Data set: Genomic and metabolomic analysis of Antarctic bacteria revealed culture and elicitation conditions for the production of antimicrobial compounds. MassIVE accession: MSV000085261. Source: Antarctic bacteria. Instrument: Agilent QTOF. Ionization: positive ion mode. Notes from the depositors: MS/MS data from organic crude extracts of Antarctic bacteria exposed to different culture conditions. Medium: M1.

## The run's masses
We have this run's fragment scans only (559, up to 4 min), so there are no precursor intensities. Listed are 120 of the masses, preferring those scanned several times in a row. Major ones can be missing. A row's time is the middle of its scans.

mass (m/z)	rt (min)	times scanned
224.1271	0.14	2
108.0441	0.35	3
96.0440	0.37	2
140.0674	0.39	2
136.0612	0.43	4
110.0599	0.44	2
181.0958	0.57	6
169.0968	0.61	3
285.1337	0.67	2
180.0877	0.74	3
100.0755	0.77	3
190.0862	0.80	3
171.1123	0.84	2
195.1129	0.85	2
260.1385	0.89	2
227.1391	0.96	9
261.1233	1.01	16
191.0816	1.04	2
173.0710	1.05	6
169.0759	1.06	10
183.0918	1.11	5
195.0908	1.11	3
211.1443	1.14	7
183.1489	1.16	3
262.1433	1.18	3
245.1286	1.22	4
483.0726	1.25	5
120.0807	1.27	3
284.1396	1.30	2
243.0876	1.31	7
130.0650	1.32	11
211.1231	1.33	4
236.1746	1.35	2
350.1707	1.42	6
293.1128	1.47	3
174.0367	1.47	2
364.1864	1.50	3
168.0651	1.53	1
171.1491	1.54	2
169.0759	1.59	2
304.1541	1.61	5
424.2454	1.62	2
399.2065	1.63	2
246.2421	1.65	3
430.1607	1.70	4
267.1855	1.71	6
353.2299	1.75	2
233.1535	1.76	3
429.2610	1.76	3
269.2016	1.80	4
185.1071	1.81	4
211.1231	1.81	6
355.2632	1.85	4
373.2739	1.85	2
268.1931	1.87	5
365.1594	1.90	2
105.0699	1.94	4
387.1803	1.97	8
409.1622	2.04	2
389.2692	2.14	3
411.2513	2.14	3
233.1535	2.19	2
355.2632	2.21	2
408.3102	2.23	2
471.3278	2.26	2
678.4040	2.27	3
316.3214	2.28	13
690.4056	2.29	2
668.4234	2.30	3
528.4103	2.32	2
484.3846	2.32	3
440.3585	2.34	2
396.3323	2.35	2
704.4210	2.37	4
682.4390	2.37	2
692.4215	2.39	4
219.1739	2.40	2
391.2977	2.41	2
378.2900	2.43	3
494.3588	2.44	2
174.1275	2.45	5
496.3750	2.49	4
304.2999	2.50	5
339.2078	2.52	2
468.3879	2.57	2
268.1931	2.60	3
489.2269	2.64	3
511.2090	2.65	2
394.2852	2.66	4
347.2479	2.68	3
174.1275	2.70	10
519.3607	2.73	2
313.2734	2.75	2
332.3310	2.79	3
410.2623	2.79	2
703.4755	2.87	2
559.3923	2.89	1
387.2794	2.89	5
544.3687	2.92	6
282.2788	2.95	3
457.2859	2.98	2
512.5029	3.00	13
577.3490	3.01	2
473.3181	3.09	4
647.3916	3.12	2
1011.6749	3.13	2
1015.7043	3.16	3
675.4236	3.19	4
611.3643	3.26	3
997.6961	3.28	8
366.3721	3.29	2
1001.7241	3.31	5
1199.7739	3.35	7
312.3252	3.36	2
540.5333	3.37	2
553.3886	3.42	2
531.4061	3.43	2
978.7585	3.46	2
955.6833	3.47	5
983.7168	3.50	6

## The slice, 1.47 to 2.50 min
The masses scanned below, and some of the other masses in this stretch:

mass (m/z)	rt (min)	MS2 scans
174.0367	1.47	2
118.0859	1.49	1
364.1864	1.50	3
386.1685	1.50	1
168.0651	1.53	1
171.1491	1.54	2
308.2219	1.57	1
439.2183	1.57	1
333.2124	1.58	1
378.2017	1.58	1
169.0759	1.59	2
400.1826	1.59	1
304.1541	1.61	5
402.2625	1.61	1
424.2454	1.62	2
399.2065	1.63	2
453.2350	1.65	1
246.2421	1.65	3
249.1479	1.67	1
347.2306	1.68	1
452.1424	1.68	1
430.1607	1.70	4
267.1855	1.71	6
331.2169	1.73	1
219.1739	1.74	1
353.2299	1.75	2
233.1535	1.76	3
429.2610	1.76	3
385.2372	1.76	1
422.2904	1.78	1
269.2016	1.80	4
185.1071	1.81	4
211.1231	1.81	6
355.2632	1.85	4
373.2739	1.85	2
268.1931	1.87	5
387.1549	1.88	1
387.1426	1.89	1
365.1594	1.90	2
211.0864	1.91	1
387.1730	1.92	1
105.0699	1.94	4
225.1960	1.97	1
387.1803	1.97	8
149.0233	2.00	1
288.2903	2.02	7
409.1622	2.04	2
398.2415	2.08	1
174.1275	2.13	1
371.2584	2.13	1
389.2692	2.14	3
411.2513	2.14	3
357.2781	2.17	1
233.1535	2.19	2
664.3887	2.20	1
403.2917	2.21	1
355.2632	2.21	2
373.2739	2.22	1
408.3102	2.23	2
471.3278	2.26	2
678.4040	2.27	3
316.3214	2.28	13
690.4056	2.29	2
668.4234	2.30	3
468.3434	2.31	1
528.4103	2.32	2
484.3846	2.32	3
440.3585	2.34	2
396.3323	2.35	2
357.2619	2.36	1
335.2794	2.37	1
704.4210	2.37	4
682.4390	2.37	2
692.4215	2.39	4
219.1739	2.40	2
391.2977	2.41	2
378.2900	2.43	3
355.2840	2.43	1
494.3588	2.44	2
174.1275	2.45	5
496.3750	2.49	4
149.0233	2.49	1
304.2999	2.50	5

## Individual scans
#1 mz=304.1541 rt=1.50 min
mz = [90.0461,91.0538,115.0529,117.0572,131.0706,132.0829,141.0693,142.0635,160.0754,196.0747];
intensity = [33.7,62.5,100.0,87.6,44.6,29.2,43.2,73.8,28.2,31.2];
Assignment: Ion formula probably C17H22NO4+.
Peak formulas, by exact mass: 91.0538 = C7H7+ | 115.0529 = C9H7+ | 131.0706 = C6H11O3+ | 141.0693 = C11H9+ | 142.0635 = C10H8N+ | 160.0754 = C10H10NO+

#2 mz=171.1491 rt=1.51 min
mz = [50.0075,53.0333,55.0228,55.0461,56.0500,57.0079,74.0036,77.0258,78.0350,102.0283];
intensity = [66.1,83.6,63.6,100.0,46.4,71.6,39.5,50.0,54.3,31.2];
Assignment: Ion formula probably C9H19N2O+. A better scan would help confirm this. Some main peaks are unassigned, so the spectrum may be mixed.

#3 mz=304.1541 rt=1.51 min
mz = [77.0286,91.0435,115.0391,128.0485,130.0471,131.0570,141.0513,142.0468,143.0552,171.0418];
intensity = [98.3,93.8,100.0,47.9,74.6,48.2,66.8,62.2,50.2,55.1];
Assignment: Ion formula probably C17H22NO4+. A better scan would help confirm this. Some main peaks are unassigned, so the spectrum may be mixed.

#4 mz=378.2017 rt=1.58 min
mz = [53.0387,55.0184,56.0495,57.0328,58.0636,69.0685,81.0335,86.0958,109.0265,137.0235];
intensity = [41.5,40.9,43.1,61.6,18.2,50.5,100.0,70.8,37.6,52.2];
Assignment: Candidate ion formulas, none certain: C19H28N3O5+ 0.16. By mass alone: 86.0958 C5H12N+, 69.0685 C5H9+, 58.0636 C3H8N+, 57.0328 C3H5O+, 56.0495 C3H6N+, 55.0184 C3H3O+, 53.0387 C4H5+. Possible markers: 86.0958 (leucine or isoleucine immonium).

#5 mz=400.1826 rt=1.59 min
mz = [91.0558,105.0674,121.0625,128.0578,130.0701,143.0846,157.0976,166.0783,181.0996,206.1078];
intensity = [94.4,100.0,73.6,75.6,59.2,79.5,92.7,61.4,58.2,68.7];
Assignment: No annotation.

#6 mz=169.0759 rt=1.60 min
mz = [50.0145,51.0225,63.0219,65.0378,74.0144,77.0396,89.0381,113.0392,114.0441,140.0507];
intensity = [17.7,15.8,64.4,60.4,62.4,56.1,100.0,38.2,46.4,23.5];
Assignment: Tentatively Norharman, c1ccc2c(c1)[nH]c1cnccc12 (C11H8N2, [M+H]+).
Possible structures for C11H8N2 [M+H]+ (probability): Norharman, c1ccc2c(c1)[nH]c1cnccc12: 0.52 | C1=Cc2c[nH]c3cccc(c23)C=N1: 0.04 | none of these: 0.44
Peak formulas, by exact mass: 51.0225 = C4H3+ | 63.0219 = C5H3+ | 65.0378 = C5H5+ | 77.0396 = C6H5+ loss of C5H4N2 | 89.0381 = C7H5+ loss of C4H4N2 | 113.0392 = C9H5+ loss of C2H4N2

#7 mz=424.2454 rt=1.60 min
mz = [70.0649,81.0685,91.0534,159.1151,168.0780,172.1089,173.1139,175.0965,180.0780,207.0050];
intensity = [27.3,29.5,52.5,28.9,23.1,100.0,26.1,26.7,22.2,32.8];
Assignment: Ion formula probably C24H35NNaO4+. Another ion of the same compound would help confirm this.
Peak formulas, by exact mass: 70.0649 = C4H8N+ | 91.0534 = C7H7+ | 168.0780 = C10H11NNa+ | 172.1089 = C10H15NNa+ | 175.0965 = C8H15O4+ | 180.0780 = C11H11NNa+

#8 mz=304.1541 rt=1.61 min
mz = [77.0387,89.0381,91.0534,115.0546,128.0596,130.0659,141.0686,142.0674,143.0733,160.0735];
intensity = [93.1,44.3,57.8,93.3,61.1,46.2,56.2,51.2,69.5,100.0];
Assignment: Ion formula probably C17H22NO4+.
Peak formulas, by exact mass: 77.0387 = C6H5+ | 89.0381 = C7H5+ | 91.0534 = C7H7+ | 115.0546 = C9H7+ | 130.0659 = C9H8N+ | 141.0686 = C11H9+ | 160.0735 = C10H10NO+

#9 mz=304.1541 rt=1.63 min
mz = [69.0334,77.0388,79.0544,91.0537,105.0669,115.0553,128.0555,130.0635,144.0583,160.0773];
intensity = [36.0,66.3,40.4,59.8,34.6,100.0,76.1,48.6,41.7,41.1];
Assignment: Ion C17H22NO4+, likely [M+H]+ of C17H21NO4; structure open.
Peak formulas, by exact mass: 69.0334 = C4H5O+ | 77.0388 = C6H5+ | 79.0544 = C6H7+ | 91.0537 = C7H7+ | 115.0553 = C9H7+ | 130.0635 = C9H8N+

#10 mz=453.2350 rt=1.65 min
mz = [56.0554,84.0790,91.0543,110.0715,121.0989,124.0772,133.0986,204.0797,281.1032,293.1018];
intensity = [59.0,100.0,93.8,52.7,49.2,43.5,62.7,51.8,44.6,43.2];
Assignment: By mass alone: 91.0543 C7H7+, 84.0790 C5H10N+. Possible markers: 91.0543 (benzyl or tropylium), 84.0790 (lysine or pipecolate immonium).

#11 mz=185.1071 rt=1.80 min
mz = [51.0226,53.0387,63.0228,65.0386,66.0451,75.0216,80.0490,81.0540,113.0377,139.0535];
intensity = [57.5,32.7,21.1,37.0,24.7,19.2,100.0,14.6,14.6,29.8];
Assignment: Ion C12H13N2+, likely [M+H]+ of C12H12N2; structure open.
Peak formulas, by exact mass: 51.0226 = C4H3+ | 53.0387 = C4H5+ | 63.0228 = C5H3+ | 65.0386 = C5H5+ | 80.0490 = C5H6N+ | 113.0377 = C9H5+ loss of C3H8N2 | 139.0535 = C11H7+ loss of CH6N2

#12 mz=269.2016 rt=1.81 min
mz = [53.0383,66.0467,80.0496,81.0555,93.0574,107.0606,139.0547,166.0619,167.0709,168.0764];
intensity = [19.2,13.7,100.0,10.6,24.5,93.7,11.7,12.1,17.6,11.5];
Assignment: C18H24N2, [M+H]+: 6PPD or an isomer (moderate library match). CC(C)CC(C)Nc1ccc(Nc2ccccc2)cc1.
Peak formulas, by exact mass: 53.0383 = C4H5+ | 80.0496 = C5H6N+ | 107.0606 = C6H7N2+ | 139.0547 = C11H7+

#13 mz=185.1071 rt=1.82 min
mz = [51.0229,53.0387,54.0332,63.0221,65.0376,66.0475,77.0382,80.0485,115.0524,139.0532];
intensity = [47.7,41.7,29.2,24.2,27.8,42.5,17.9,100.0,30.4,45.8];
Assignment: Ion C12H13N2+, likely [M+H]+ of C12H12N2; structure open.
Peak formulas, by exact mass: 51.0229 = C4H3+ | 53.0387 = C4H5+ | 54.0332 = C3H4N+ | 63.0221 = C5H3+ | 65.0376 = C5H5+ | 77.0382 = C6H5+ | 80.0485 = C5H6N+ | 115.0524 = C9H7+ loss of C3H6N2 | 139.0532 = C11H7+ loss of CH6N2

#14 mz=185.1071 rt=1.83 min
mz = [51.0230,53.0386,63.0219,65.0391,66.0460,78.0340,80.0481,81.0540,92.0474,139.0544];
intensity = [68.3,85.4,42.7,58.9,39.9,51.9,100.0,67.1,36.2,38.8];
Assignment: Ion C12H13N2+, likely [M+H]+ of C12H12N2; structure open.
Peak formulas, by exact mass: 51.0230 = C4H3+ | 53.0386 = C4H5+ | 63.0219 = C5H3+ | 65.0391 = C5H5+ | 78.0340 = C5H4N+ | 80.0481 = C5H6N+ | 139.0544 = C11H7+ loss of CH6N2

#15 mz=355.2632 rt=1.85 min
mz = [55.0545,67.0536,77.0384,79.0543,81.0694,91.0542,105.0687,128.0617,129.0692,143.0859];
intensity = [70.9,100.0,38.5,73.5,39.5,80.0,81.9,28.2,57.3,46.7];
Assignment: Level 4: C24H35O2+.
Peak formulas, by exact mass: 55.0545 = C4H7+ | 67.0536 = C5H7+ | 77.0384 = C6H5+ | 79.0543 = C6H7+ | 81.0694 = C6H9+ | 91.0542 = C7H7+ | 105.0687 = C8H9+ | 129.0692 = C10H9+ | 143.0859 = C11H11+

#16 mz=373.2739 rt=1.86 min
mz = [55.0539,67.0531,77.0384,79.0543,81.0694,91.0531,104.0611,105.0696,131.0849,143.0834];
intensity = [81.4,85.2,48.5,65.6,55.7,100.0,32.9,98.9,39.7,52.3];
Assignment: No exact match. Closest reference: Iloprost, CC#CCC(C)C(O)C=CC1C(O)CC2CC(=CCCCC(=O)O)CC21 ([M+H-H2O]+ 343.2268), shifted by +30.0470 (+C2H6). That gives C24H37O3+. The scaffold is a hypothesis.
Peak formulas, by exact mass: 55.0539 = C4H7+ | 67.0531 = C5H7+ | 79.0543 = C6H7+ | 81.0694 = C6H9+ | 91.0531 = C7H7+ | 105.0696 = C8H9+ | 131.0849 = C10H11+

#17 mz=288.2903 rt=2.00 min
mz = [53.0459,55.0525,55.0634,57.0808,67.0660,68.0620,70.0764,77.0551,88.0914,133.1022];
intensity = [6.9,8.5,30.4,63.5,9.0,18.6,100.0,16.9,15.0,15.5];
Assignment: Ion formula probably C17H38NO2+. A better scan would help confirm this.

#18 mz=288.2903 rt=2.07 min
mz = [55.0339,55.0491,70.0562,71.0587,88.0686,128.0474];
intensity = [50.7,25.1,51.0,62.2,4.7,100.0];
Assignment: Ion formula C17H38NO2+; adduct and structure open. A better scan would help confirm this. Some main peaks are unassigned, so the spectrum may be mixed.

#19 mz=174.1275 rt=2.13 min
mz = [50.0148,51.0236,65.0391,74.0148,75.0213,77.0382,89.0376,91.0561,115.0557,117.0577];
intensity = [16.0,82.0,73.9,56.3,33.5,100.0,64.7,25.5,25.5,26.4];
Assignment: Tentatively 2,2,4-Trimethyl-1,2-dihydroquinoline, CC1=CC(C)(C)Nc2ccccc21 (C12H15N, [M+H]+).
Possible structures for C12H15N [M+H]+ (probability): 2,2,4-Trimethyl-1,2-dihydroquinoline, CC1=CC(C)(C)Nc2ccccc21: 0.54 | none of these: 0.46
Peak formulas, by exact mass: 51.0236 = C4H3+ | 65.0391 = C5H5+ | 77.0382 = C6H5+ loss of C6H11N | 89.0376 = C7H5+ loss of C5H11N

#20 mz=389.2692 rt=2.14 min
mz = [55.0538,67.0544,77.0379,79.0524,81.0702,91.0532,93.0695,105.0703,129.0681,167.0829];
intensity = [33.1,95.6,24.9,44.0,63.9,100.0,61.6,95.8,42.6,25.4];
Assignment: Ion formula probably C24H37O4+.
Peak formulas, by exact mass: 55.0538 = C4H7+ | 67.0544 = C5H7+ | 77.0379 = C6H5+ | 79.0524 = C6H7+ | 81.0702 = C6H9+ | 91.0532 = C7H7+ | 93.0695 = C7H9+ | 105.0703 = C8H9+ | 129.0681 = C10H9+

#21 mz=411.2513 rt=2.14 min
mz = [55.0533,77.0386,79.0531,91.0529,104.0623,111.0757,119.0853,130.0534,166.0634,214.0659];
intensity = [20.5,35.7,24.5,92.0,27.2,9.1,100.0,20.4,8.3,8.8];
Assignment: Ion formula probably C24H36NaO4+. Another ion of the same compound would help confirm this.
Peak formulas, by exact mass: 55.0533 = C4H7+ | 77.0386 = C6H5+ | 119.0853 = C9H11+

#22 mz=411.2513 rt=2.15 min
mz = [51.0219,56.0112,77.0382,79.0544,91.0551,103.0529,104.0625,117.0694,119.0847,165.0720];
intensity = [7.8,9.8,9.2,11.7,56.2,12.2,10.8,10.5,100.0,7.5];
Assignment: Ion formula probably C24H36NaO4+. Another ion of the same compound would help confirm this.
Peak formulas, by exact mass: 77.0382 = C6H5+ | 79.0544 = C6H7+ | 91.0551 = C7H7+ | 117.0694 = C9H9+ | 119.0847 = C9H11+

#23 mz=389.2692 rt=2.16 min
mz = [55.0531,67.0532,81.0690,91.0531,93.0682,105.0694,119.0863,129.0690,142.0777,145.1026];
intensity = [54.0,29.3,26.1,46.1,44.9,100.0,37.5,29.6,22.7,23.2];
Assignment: Ion formula probably C24H37O4+.
Peak formulas, by exact mass: 55.0531 = C4H7+ | 67.0532 = C5H7+ | 81.0690 = C6H9+ | 91.0531 = C7H7+ | 93.0682 = C7H9+ | 105.0694 = C8H9+ | 119.0863 = C9H11+ | 129.0690 = C10H9+

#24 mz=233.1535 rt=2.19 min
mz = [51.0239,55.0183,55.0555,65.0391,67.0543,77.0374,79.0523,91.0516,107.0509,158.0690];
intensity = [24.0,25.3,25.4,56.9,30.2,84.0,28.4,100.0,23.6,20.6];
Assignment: Ion C15H21O2+, likely [M+H]+ of C15H20O2; structure open.
Peak formulas, by exact mass: 51.0239 = C4H3+ | 55.0183 = C3H3O+ | 55.0555 = C4H7+ | 65.0391 = C5H5+ | 67.0543 = C5H7+ | 77.0374 = C6H5+

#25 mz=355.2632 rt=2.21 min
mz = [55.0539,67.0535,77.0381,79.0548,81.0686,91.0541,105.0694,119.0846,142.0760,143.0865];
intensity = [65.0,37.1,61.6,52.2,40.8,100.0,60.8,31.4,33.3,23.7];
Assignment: Ion formula probably C24H35O2+. Another ion of the same compound would help confirm this.
Peak formulas, by exact mass: 55.0539 = C4H7+ | 67.0535 = C5H7+ | 77.0381 = C6H5+ | 79.0548 = C6H7+ | 81.0686 = C6H9+ | 91.0541 = C7H7+ | 105.0694 = C8H9+ | 119.0846 = C9H11+ | 143.0865 = C11H11+

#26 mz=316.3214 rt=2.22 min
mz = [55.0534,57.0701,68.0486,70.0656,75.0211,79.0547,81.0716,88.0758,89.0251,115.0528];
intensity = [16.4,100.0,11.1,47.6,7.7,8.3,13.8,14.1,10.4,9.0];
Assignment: [M+H]+ of C19H41NO2; a weak lead is 2-[2-hydroxyethyl(pentadecyl)amino]ethanol, CCCCCCCCCCCCCCCN(CCO)CCO or something close to it. Likely class: Organonitrogen compounds.
Peak formulas, by exact mass: 55.0534 = C4H7+ | 57.0701 = C4H9+ | 68.0486 = C4H6N+ | 70.0656 = C4H8N+ | 79.0547 = C6H7+ | 88.0758 = C4H10NO+

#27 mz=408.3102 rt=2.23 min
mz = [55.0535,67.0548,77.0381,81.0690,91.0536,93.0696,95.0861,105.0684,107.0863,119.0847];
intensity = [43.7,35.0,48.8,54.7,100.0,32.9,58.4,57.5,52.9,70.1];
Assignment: Ion formula probably C24H42NO4+.
Peak formulas, by exact mass: 55.0535 = C4H7+ | 67.0548 = C5H7+ | 77.0381 = C6H5+ | 81.0690 = C6H9+ | 91.0536 = C7H7+ | 93.0696 = C7H9+ | 95.0861 = C7H11+ | 105.0684 = C8H9+ | 107.0863 = C8H11+ | 119.0847 = C9H11+

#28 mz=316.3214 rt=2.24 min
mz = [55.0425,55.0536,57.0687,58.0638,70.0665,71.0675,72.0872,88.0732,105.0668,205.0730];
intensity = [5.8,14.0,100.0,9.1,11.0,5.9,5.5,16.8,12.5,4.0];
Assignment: [M+H]+ of C19H41NO2; a weak lead is 2-[2-hydroxyethyl(pentadecyl)amino]ethanol, CCCCCCCCCCCCCCCN(CCO)CCO or something close to it. Likely class: Organonitrogen compounds. A better scan would help confirm this.
Peak formulas, by exact mass: 55.0536 = C4H7+ | 57.0687 = C4H9+ | 58.0638 = C3H8N+ | 70.0665 = C4H8N+

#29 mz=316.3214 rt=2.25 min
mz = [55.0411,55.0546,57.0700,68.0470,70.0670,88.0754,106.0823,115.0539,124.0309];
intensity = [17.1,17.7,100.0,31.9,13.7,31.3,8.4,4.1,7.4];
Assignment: [M+H]+ of C19H41NO2; a weak lead is 2-[2-hydroxyethyl(pentadecyl)amino]ethanol, CCCCCCCCCCCCCCCN(CCO)CCO or something close to it. Likely class: Organonitrogen compounds.
Peak formulas, by exact mass: 55.0546 = C4H7+ | 57.0700 = C4H9+ | 88.0754 = C4H10NO+

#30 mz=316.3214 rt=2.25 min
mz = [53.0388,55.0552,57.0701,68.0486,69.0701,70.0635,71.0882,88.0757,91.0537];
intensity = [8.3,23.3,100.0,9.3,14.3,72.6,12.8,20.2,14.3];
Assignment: [M+H]+ of C19H41NO2; a weak lead is 2-[2-hydroxyethyl(pentadecyl)amino]ethanol, CCCCCCCCCCCCCCCN(CCO)CCO or something close to it. Likely class: Organonitrogen compounds.
Peak formulas, by exact mass: 53.0388 = C4H5+ | 55.0552 = C4H7+ | 57.0701 = C4H9+ | 68.0486 = C4H6N+ | 69.0701 = C5H9+ | 70.0635 = C4H8N+ | 88.0757 = C4H10NO+

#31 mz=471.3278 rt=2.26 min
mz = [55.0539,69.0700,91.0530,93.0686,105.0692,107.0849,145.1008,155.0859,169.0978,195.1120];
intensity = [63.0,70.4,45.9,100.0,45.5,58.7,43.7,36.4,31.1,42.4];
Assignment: By mass alone: 69.0700 C5H9+, 55.0539 C4H7+.

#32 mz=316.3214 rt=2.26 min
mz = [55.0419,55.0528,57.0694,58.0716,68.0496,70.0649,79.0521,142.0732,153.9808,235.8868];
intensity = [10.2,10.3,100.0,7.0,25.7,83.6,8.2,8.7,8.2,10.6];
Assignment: [M+H]+ of C19H41NO2; a weak lead is 2-[2-hydroxyethyl(pentadecyl)amino]ethanol, CCCCCCCCCCCCCCCN(CCO)CCO or something close to it. Likely class: Organonitrogen compounds.
Peak formulas, by exact mass: 55.0528 = C4H7+ | 57.0694 = C4H9+ | 68.0496 = C4H6N+ | 70.0649 = C4H8N+

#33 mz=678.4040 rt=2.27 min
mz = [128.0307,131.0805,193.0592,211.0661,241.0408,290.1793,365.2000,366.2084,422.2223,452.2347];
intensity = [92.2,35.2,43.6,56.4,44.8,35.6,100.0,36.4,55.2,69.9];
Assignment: Ion C32H57N5NaO9+, likely [M+Na]+ of C32H57N5O9; structure open. Another ion of the same compound would help confirm this.
Peak formulas, by exact mass: 128.0307 = C3H7NNaO3+ | 131.0805 = C5H11N2O2+

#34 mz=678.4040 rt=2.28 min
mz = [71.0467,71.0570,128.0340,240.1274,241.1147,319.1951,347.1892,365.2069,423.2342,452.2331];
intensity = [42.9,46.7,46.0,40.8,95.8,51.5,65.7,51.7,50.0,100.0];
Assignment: Ion C32H57N5NaO9+, likely [M+Na]+ of C32H57N5O9; structure open. Another ion of the same compound would help confirm this.
Peak formulas, by exact mass: 128.0340 = C5H6NO3+ | 240.1274 = C6H18N5O5+

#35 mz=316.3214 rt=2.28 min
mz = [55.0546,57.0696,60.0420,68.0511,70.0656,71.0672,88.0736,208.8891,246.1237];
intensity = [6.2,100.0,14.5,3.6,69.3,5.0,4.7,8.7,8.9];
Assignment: [M+H]+ of C19H41NO2; a weak lead is 2-[2-hydroxyethyl(pentadecyl)amino]ethanol, CCCCCCCCCCCCCCCN(CCO)CCO or something close to it. Likely class: Organonitrogen compounds.
Peak formulas, by exact mass: 55.0546 = C4H7+ | 57.0696 = C4H9+ | 70.0656 = C4H8N+

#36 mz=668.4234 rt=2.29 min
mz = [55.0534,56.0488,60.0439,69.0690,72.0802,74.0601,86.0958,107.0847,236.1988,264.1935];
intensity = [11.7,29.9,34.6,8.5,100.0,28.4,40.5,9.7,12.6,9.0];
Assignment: Ion formula probably C33H58N5O9+.
Possible structures for C33H57N5O9 [M+H]+ (probability): Stephensiolide F, CCCCCCC=CCCCC(=O)NC1C(=O)NC(CO)C(=O)NC(CO)C(=O)NC(C(C)C)C(=O)NC(C(C)CC)C(=O)OC1C: 0.30 | none of these: 0.70
Peak formulas, by exact mass: 55.0534 = C4H7+ | 56.0488 = C3H6N+ | 60.0439 = C2H6NO+ | 69.0690 = C5H9+ | 72.0802 = C4H10N+ | 74.0601 = C3H8NO+ | 86.0958 = C5H12N+ | 107.0847 = C8H11+

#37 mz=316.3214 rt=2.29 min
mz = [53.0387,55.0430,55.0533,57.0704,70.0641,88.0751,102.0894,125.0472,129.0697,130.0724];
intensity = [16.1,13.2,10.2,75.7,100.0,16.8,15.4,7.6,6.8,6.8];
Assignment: Ion formula C19H42NO2+; adduct and structure open. Likely class: Fatty Acyls.
Peak formulas, by exact mass: 53.0387 = C4H5+ | 55.0533 = C4H7+ | 57.0704 = C4H9+

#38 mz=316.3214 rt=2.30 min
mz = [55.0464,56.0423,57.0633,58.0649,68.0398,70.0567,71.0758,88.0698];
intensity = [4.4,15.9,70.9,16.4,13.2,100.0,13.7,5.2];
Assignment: Ion formula C19H42NO2+; adduct and structure open. A better scan would help confirm this. Some main peaks are unassigned, so the spectrum may be mixed.

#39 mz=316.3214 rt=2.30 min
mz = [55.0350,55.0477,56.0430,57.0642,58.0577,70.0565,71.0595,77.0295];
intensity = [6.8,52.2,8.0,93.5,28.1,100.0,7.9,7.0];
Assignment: Ion formula C19H42NO2+; adduct and structure open. A better scan would help confirm this. Some main peaks are unassigned, so the spectrum may be mixed.

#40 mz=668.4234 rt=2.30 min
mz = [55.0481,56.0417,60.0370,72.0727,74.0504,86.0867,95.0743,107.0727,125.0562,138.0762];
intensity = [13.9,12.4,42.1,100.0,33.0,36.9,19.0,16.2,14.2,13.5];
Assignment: No confident match or formula.

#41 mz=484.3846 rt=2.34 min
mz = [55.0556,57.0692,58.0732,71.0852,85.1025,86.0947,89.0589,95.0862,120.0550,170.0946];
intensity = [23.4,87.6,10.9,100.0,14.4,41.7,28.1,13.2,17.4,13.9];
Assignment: Ion formula C24H54NO8+; adduct and structure open. Likely class: Organooxygen compounds.
Peak formulas, by exact mass: 55.0556 = C4H7+ | 57.0692 = C4H9+ | 71.0852 = C5H11+ | 85.1025 = C6H13+ | 89.0589 = C4H9O2+ | 95.0862 = C7H11+ | 170.0946 = C12H12N+

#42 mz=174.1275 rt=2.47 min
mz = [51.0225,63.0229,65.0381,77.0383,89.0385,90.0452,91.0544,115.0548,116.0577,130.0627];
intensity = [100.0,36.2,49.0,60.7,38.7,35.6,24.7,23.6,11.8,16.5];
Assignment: Ion formula C12H16N+; adduct and structure open.
Peak formulas, by exact mass: 51.0225 = C4H3+ | 63.0229 = C5H3+ | 65.0381 = C5H5+ | 77.0383 = C6H5+ loss of C6H11N | 89.0385 = C7H5+ loss of C5H11N | 91.0544 = C7H7+ loss of C5H9N | 115.0548 = C9H7+ loss of C3H9N

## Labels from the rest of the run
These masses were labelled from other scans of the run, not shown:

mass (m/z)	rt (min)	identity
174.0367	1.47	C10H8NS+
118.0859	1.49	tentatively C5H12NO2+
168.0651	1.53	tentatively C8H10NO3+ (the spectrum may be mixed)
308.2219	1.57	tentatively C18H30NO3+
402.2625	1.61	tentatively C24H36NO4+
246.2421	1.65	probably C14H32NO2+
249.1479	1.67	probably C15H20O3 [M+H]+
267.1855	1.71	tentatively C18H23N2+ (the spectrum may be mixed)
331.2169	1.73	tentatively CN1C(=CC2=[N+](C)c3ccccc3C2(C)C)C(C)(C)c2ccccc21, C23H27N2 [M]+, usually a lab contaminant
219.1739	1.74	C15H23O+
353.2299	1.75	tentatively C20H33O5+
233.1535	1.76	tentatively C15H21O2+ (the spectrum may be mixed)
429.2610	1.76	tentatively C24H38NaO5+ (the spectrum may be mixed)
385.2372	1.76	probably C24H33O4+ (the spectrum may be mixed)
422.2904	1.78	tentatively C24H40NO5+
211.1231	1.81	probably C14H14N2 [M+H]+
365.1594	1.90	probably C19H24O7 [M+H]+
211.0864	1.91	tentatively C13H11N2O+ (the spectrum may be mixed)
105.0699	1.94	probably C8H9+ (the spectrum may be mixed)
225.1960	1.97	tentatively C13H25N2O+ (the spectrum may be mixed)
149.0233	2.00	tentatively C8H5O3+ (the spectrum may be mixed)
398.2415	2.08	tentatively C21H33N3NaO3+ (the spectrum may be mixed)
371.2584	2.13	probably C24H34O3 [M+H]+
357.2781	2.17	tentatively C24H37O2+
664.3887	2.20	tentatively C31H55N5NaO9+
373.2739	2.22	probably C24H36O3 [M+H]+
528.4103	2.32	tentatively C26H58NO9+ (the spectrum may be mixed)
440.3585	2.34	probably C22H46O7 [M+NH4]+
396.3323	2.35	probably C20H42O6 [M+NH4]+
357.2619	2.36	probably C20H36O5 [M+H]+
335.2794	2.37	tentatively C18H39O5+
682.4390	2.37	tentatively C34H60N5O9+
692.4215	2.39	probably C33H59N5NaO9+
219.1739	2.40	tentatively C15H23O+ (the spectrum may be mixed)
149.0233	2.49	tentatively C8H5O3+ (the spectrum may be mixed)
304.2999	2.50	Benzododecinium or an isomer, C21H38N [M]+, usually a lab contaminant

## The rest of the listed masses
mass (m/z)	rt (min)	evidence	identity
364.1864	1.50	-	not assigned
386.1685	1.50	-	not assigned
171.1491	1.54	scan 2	tentatively C9H19N2O+ (the spectrum may be mixed)
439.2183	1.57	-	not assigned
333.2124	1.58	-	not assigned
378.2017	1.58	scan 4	not assigned
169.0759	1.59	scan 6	tentatively Norharman, C11H8N2 [M+H]+
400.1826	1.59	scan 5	not assigned
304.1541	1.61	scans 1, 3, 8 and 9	probably C17H21NO4 [M+H]+
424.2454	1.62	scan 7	tentatively C24H35NNaO4+
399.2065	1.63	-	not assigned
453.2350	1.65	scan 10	not assigned
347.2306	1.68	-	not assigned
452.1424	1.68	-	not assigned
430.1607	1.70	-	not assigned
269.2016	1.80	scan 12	tentatively 6PPD or an isomer, C18H24N2 [M+H]+, usually a lab contaminant
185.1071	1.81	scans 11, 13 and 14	probably C12H12N2 [M+H]+
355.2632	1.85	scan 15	C24H35O2+
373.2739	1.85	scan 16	C24H37O3+
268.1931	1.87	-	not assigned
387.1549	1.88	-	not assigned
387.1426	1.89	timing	probably [M+Na]+ of the molecule that gives 365.1594 (C19H24O7)
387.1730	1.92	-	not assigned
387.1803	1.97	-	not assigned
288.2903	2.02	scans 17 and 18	tentatively C17H38NO2+
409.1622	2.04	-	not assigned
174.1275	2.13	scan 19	tentatively 2,2,4-Trimethyl-1,2-dihydroquinoline, C12H15N [M+H]+, usually a lab contaminant
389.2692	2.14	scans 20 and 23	tentatively C24H37O4+
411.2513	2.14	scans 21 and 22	tentatively C24H36NaO4+
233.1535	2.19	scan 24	probably C15H20O2 [M+H]+
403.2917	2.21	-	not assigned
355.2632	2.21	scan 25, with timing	probably [M+H-H2O]+ of the molecule that gives 373.2739 (C24H36O3)
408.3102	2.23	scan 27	tentatively C24H42NO4+
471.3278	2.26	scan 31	not assigned
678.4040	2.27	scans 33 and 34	probably C32H57N5O9 [M+Na]+
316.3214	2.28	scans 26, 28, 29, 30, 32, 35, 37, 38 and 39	tentatively 2-[2-hydroxyethyl(pentadecyl)amino]ethanol or an isomer, C19H41NO2 [M+H]+, usually a lab contaminant
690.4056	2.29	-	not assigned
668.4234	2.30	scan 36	tentatively C33H58N5O9+
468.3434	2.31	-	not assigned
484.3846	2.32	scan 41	C24H54NO8+
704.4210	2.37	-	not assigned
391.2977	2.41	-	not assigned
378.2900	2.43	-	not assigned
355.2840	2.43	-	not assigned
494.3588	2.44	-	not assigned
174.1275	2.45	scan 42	C12H16N+
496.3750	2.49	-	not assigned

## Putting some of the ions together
- At 1.90 min, 2 masses probably come from one molecule, C19H24O7: 365.1594 [M+H]+ and 387.1426 [M+Na]+.
- At 2.22 min, 2 masses probably come from one molecule, C24H36O3: 373.2739 [M+H]+ and 355.2632 [M+H-H2O]+.